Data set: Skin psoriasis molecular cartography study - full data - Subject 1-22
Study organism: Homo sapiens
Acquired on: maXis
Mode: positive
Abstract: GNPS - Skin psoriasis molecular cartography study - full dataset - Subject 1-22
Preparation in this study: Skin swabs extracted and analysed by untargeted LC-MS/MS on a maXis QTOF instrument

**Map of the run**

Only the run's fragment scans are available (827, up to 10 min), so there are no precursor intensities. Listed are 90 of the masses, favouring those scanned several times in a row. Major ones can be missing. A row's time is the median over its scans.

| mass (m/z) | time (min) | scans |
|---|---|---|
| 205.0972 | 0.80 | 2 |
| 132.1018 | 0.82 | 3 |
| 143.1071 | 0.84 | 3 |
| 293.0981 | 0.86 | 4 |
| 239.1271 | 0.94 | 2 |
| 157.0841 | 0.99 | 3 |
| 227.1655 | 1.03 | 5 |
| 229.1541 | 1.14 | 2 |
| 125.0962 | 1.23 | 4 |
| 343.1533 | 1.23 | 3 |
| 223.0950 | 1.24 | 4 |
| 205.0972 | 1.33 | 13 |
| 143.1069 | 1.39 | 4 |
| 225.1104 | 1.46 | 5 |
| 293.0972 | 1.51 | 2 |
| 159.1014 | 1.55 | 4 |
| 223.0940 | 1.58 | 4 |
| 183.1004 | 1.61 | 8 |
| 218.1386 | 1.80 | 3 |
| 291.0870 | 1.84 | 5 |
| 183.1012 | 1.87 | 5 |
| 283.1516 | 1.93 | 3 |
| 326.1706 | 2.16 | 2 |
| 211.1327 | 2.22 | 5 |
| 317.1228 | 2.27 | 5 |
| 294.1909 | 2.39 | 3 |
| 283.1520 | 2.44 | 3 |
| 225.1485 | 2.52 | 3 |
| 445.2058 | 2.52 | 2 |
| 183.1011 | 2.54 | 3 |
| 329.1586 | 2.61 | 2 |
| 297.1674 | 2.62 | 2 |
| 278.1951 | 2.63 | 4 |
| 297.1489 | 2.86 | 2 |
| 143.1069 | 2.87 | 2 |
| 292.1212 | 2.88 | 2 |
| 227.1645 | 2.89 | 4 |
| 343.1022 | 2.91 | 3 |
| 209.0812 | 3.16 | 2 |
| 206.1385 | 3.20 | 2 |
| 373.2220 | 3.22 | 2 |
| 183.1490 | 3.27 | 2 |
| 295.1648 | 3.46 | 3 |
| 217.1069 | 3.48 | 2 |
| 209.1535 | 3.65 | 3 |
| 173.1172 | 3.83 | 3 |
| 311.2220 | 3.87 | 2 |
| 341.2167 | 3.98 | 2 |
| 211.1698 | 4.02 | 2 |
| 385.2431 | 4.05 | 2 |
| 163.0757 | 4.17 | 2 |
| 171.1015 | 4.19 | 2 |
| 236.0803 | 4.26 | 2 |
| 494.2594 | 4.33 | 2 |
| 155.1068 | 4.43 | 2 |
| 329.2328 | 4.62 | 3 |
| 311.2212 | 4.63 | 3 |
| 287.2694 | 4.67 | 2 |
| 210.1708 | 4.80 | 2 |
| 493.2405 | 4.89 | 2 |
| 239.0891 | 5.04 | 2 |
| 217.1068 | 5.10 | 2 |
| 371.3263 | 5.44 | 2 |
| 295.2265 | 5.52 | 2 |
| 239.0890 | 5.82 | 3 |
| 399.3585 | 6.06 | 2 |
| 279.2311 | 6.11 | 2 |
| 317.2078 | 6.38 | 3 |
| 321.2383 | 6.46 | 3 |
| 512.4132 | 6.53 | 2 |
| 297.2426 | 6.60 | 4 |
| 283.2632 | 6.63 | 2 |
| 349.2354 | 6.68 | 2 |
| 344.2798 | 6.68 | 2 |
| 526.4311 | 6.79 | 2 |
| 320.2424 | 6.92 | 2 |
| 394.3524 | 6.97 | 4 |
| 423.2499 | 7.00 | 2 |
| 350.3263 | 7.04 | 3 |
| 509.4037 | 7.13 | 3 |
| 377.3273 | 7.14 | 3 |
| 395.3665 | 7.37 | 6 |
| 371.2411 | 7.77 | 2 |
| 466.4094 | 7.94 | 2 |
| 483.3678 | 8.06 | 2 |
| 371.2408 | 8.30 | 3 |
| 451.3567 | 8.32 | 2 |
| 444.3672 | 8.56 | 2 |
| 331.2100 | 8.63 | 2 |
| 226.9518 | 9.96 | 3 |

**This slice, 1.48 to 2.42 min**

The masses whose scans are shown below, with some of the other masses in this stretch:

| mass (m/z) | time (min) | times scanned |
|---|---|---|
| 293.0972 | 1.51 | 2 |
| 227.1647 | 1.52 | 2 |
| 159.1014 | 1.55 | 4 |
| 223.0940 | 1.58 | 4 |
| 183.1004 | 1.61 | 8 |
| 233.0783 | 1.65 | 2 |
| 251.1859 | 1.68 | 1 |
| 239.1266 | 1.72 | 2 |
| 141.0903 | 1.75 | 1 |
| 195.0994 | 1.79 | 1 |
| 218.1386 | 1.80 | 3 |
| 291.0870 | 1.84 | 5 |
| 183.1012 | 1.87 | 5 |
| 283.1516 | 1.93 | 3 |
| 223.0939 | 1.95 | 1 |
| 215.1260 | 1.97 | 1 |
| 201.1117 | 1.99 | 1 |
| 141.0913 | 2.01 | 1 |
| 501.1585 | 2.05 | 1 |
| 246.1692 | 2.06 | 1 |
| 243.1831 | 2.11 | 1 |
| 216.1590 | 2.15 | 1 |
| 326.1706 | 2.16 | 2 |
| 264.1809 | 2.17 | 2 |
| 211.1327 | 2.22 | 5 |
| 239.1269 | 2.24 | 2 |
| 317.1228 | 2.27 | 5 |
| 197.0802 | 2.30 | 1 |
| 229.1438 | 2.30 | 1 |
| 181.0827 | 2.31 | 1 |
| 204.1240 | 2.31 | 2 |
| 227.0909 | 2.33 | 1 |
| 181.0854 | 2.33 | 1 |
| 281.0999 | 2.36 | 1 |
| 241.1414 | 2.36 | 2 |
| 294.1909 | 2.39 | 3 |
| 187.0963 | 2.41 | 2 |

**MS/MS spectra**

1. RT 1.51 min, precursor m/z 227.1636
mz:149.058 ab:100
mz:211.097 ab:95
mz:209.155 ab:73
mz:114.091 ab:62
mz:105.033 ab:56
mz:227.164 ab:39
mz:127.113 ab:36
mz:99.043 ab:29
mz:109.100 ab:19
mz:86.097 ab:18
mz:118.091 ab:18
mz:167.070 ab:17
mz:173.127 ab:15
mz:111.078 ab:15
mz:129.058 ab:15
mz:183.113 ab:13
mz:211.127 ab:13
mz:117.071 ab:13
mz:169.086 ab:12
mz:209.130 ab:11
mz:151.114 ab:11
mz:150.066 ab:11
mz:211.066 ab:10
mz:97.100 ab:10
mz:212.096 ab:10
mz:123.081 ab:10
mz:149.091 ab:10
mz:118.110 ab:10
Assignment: Fragments with one fitting formula: 127.113 C8H15O+, 97.100 C7H13+.

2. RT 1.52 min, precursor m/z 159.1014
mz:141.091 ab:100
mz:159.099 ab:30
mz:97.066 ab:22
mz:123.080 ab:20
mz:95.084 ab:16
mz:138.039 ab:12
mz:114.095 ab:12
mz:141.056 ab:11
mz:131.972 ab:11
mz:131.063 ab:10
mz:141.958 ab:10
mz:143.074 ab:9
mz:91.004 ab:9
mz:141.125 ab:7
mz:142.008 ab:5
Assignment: Composition C8H15O3+; not identified further. A better scan would help confirm this. Confidence 0.91.

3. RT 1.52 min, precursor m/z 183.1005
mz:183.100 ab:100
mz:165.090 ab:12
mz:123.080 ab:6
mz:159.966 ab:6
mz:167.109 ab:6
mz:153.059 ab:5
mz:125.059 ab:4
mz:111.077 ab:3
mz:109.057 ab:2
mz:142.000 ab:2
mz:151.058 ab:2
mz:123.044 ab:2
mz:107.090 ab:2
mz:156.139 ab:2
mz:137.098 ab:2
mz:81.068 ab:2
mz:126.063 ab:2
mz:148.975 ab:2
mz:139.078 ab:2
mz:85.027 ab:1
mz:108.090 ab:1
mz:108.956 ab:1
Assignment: Fragment formulas: 165.090 C10H13O2+, 123.080 C8H11O+. Best ion formula, uncertain: C10H15O3+.

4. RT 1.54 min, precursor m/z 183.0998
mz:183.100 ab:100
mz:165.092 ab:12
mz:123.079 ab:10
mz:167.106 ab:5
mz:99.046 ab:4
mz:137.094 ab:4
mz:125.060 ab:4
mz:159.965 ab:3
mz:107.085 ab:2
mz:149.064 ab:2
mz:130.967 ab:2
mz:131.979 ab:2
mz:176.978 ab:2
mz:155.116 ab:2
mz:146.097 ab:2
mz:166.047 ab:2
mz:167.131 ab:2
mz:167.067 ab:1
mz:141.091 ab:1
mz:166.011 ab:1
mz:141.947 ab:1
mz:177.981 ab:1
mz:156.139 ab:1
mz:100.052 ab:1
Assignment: Best ion formula, uncertain: C6H11N6O+. A better scan would help confirm this.

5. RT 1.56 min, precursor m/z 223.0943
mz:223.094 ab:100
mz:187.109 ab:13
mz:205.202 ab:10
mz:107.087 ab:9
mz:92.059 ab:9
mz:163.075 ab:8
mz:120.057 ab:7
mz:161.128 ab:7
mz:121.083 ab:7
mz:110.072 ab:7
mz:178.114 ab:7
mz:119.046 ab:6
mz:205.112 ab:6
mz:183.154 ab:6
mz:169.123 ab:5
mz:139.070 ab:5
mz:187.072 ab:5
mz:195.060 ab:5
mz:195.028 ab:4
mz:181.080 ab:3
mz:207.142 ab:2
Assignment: Best ion formula, uncertain: C10H16NaO4+. A better scan would help confirm this.

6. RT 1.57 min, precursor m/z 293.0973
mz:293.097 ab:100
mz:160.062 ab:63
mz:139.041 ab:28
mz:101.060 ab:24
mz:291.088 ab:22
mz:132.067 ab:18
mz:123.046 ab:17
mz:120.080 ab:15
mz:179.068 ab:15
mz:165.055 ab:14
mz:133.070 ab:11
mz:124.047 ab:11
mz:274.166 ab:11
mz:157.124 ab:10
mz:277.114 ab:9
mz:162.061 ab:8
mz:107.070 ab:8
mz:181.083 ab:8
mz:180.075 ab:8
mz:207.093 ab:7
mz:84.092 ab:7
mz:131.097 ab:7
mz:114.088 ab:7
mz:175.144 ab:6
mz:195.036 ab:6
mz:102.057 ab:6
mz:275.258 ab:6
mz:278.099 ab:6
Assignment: Fragments: 120.080 C8H10N+, 101.060 C5H9O2+. Tentatively EDTA, O=C(O)CN(CCN(CC(=O)O)CC(=O)O)CC(=O)O (C10H16N2O8, [M+H]+).

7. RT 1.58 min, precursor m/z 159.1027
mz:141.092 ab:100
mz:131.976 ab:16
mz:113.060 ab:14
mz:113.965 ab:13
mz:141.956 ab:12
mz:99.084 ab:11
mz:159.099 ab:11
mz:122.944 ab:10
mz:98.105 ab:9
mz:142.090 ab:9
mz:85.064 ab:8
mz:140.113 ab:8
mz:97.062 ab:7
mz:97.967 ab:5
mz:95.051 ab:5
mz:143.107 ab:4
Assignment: C8H15O3+; most likely C8H14O3 as [M+H]+. No structure assigned. A better scan would help confirm this. Confidence 0.79.
Possible structures for C8H14O3 [M+H]+ (probability):
- 5-Oxooctanoic acid, CCCC(=O)CCCC(=O)O, p=0.10
- 3-butyl-3-hydroxyoxolan-2-one, CCCCC1(O)CCOC1=O, p=0.03
- something else, p=0.87

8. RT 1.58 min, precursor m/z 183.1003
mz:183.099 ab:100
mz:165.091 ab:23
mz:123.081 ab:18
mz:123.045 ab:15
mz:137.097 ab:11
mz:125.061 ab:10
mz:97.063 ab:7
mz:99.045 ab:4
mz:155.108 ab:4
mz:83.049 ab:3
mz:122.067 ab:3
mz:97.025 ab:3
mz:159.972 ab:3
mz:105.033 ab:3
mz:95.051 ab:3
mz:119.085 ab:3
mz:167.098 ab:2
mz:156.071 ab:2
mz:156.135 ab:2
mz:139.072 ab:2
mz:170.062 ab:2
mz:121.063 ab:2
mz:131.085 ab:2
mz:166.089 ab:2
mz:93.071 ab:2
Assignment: Precursor loses CH2O2 + H2O to 119.085. Fragments with one fitting formula: 137.097 C9H13O+, 131.085 C10H11+, 119.085 C9H11+, 93.071 C7H9+.

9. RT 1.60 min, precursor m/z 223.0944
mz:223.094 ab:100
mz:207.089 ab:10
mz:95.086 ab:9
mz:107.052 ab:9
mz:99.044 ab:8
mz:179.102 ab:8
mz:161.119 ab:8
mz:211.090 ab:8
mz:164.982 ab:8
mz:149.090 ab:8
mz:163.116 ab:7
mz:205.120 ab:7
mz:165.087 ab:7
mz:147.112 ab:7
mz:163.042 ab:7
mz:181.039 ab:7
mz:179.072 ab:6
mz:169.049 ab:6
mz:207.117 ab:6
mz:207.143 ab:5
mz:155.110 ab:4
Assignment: Best ion formula, uncertain: C10H16NaO4+. A better scan would help confirm this.

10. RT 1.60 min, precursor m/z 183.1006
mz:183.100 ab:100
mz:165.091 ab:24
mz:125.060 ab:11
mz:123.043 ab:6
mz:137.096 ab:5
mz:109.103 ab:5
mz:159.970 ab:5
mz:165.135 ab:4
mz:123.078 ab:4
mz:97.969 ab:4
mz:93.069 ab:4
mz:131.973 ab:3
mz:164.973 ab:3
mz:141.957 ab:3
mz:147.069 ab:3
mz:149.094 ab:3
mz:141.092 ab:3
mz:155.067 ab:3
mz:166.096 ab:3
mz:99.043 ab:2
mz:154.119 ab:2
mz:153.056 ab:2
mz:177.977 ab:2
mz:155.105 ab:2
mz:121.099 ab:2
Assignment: Candidate ion formulas, none certain: C10H15O3+ 0.90. The first would be C10H14O3 as [M+H]+. Assuming C10H15O3+: fragment formulas: 165.091 C10H13O2+, 155.105 C9H15O2+, 137.096 C9H13O+, 125.060 C7H9O2+, 99.043 C5H7O2+, 93.069 C7H9+. Precursor loses H2O to 165.091.

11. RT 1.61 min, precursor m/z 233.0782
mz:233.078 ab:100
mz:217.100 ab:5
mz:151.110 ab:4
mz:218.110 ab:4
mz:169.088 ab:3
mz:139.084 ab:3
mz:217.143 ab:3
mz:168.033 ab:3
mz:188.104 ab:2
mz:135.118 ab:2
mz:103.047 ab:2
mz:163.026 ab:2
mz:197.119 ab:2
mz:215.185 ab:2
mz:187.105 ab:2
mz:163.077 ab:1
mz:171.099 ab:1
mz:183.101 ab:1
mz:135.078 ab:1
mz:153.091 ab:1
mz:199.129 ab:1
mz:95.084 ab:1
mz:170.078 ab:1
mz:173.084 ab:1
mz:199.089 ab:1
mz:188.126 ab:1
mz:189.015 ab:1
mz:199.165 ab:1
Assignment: Best ion formula, uncertain: C11H14NaO4+. Another ion of the same compound would help confirm this.

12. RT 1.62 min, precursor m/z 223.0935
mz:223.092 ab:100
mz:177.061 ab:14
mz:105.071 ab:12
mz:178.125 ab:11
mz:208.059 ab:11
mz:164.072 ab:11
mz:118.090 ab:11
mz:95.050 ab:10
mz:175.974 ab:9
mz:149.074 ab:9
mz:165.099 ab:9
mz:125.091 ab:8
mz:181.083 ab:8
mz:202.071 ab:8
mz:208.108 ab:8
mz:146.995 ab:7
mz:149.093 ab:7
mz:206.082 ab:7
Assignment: Best ion formula, uncertain: C10H16NaO4+. A better scan would help confirm this.

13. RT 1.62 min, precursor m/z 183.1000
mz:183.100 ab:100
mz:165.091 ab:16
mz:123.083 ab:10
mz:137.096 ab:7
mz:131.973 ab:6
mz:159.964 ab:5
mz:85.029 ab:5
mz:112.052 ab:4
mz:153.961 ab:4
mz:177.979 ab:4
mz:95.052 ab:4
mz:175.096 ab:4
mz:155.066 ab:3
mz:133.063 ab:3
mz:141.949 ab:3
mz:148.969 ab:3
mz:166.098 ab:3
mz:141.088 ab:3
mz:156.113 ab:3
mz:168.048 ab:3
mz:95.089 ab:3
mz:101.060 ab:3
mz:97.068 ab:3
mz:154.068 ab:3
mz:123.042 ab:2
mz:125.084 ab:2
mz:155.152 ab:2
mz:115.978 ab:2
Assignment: Composition C10H15O3+; not identified further. A better scan would help confirm this.

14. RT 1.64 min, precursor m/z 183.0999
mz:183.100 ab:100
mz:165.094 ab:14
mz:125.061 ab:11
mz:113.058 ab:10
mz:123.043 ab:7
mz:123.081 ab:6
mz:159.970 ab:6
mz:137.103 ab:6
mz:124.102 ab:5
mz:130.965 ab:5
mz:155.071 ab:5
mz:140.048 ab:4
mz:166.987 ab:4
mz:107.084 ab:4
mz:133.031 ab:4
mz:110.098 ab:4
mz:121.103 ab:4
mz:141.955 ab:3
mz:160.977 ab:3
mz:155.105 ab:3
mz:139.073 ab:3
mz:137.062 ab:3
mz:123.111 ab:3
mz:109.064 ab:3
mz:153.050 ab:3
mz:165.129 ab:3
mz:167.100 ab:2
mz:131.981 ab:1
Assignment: Composition C10H15O3+; not identified further. A better scan would help confirm this.

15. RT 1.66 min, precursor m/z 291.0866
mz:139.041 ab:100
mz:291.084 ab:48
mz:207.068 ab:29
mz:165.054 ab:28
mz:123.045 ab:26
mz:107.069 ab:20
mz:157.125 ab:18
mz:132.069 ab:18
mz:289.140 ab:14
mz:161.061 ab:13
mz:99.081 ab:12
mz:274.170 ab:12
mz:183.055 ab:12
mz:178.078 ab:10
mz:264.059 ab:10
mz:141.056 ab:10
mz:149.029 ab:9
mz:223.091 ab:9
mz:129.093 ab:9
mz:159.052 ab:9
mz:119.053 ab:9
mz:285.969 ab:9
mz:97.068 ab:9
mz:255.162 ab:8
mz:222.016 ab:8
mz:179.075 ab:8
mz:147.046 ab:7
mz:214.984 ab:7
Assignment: Assigned product ions: 165.054 C9H9O3+, 123.045 C7H7O2+. Composition C15H15O6+; not identified further. Much of the strong signal is not assigned to this ion.

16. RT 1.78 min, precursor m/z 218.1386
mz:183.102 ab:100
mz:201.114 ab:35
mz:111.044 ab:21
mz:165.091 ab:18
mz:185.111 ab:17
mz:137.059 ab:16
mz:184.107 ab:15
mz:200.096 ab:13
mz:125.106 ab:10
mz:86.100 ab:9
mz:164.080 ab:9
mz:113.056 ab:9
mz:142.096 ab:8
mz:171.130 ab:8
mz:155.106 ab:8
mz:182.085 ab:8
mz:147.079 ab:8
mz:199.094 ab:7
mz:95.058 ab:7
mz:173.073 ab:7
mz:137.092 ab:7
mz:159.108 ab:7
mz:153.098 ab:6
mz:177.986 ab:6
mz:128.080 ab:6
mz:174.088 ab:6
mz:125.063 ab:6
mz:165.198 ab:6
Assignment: Assigned product ions: 183.102 C10H15O3+, 165.091 C10H13O2+, 111.044 C6H7O2+. Composition C10H20NO4+; not identified further. Confidence 0.99.

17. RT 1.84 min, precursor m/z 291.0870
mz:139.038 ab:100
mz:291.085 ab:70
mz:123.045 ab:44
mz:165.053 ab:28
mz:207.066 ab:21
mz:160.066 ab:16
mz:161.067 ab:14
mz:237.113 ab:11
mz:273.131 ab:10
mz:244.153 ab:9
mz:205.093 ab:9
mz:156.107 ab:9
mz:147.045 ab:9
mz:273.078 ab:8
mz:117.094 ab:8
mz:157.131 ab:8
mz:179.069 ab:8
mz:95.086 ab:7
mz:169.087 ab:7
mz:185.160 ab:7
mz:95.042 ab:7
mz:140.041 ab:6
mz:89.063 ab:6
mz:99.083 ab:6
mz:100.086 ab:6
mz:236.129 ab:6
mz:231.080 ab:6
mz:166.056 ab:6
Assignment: Assigned ions: 207.066 C11H11O4+, 179.069 C10H11O3+, 165.053 C9H9O3+, 147.045 C9H7O2+, 139.038 C7H7O3+, 123.045 C7H7O2+. Composition C15H15O6+; not identified further. Confidence 1.00. Class: Flavonoids.
Possible structures for C15H14O6 [M+H]+ (probability):
- epicatechin, Oc1cc(O)c2c(c1)OC(c1ccc(O)c(O)c1)C(O)C2, p=0.25
- 2-(2,3-dihydroxyphenyl)-3,4-dihydro-2H-chromene-3,5,7-triol, Oc1cc(O)c2c(c1)OC(c1cccc(O)c1O)C(O)C2, p=0.09
- 3`,4,4`,5,7-Pentahydroxyflavan, Oc1cc(O)c2c(c1)OC(c1ccc(O)c(O)c1)CC2O, p=0.03
- something else, p=0.63

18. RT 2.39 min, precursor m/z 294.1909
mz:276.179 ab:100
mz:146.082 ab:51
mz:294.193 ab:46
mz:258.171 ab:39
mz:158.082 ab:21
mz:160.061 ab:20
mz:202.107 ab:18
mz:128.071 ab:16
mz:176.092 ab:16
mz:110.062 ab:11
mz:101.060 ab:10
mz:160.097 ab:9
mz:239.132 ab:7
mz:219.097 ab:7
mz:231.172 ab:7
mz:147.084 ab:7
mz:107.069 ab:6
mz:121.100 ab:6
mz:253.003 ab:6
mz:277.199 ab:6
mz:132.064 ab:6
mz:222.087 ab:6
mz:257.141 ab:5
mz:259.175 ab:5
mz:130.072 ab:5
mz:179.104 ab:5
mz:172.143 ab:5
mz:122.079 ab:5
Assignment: Assigned ions: 276.179 C13H26NO5+, 258.171 C13H24NO4+, 146.082 C6H12NO3+. C13H28NO6+; most likely C13H27NO6 as [M+H]+. No structure assigned. Confidence 0.83.

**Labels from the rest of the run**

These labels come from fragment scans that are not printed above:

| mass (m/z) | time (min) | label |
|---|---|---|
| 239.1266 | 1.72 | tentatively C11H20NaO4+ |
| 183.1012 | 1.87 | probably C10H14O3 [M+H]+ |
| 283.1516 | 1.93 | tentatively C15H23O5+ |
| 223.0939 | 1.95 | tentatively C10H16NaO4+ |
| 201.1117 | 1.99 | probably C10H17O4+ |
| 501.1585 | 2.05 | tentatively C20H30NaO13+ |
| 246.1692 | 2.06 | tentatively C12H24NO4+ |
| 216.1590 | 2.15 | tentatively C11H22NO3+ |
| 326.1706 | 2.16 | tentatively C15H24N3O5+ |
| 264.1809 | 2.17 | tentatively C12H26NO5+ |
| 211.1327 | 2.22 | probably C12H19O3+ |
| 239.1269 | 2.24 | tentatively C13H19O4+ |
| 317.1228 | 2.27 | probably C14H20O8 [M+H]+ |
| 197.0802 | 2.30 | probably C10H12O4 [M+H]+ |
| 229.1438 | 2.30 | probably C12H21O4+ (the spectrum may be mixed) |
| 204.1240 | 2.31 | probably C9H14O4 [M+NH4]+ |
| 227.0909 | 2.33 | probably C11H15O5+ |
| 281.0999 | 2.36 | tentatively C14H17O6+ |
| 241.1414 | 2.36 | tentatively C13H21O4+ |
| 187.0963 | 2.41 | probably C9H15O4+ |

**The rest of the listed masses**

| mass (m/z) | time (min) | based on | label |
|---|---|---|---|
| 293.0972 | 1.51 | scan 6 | tentatively EDTA, C10H16N2O8 [M+H]+, usually a lab contaminant |
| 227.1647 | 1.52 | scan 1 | unknown |
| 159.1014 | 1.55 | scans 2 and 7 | probably C8H14O3 [M+H]+ |
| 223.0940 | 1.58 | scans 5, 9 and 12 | tentatively C10H16NaO4+ |
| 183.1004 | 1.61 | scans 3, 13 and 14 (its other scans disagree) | tentatively C10H15O3+ |
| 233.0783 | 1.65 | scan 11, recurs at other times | tentatively C11H14NaO4+ (perhaps background, or a peak's tail) |
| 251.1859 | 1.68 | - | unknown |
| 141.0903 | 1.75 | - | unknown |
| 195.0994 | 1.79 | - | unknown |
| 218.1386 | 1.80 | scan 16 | C10H20NO4+ |
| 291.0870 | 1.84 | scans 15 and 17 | probably C15H15O6+ (the spectrum may be mixed) |
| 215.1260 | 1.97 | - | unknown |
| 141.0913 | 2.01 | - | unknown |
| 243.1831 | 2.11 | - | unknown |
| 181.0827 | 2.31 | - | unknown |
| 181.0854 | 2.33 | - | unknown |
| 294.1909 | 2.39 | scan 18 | probably C13H27NO6 [M+H]+ |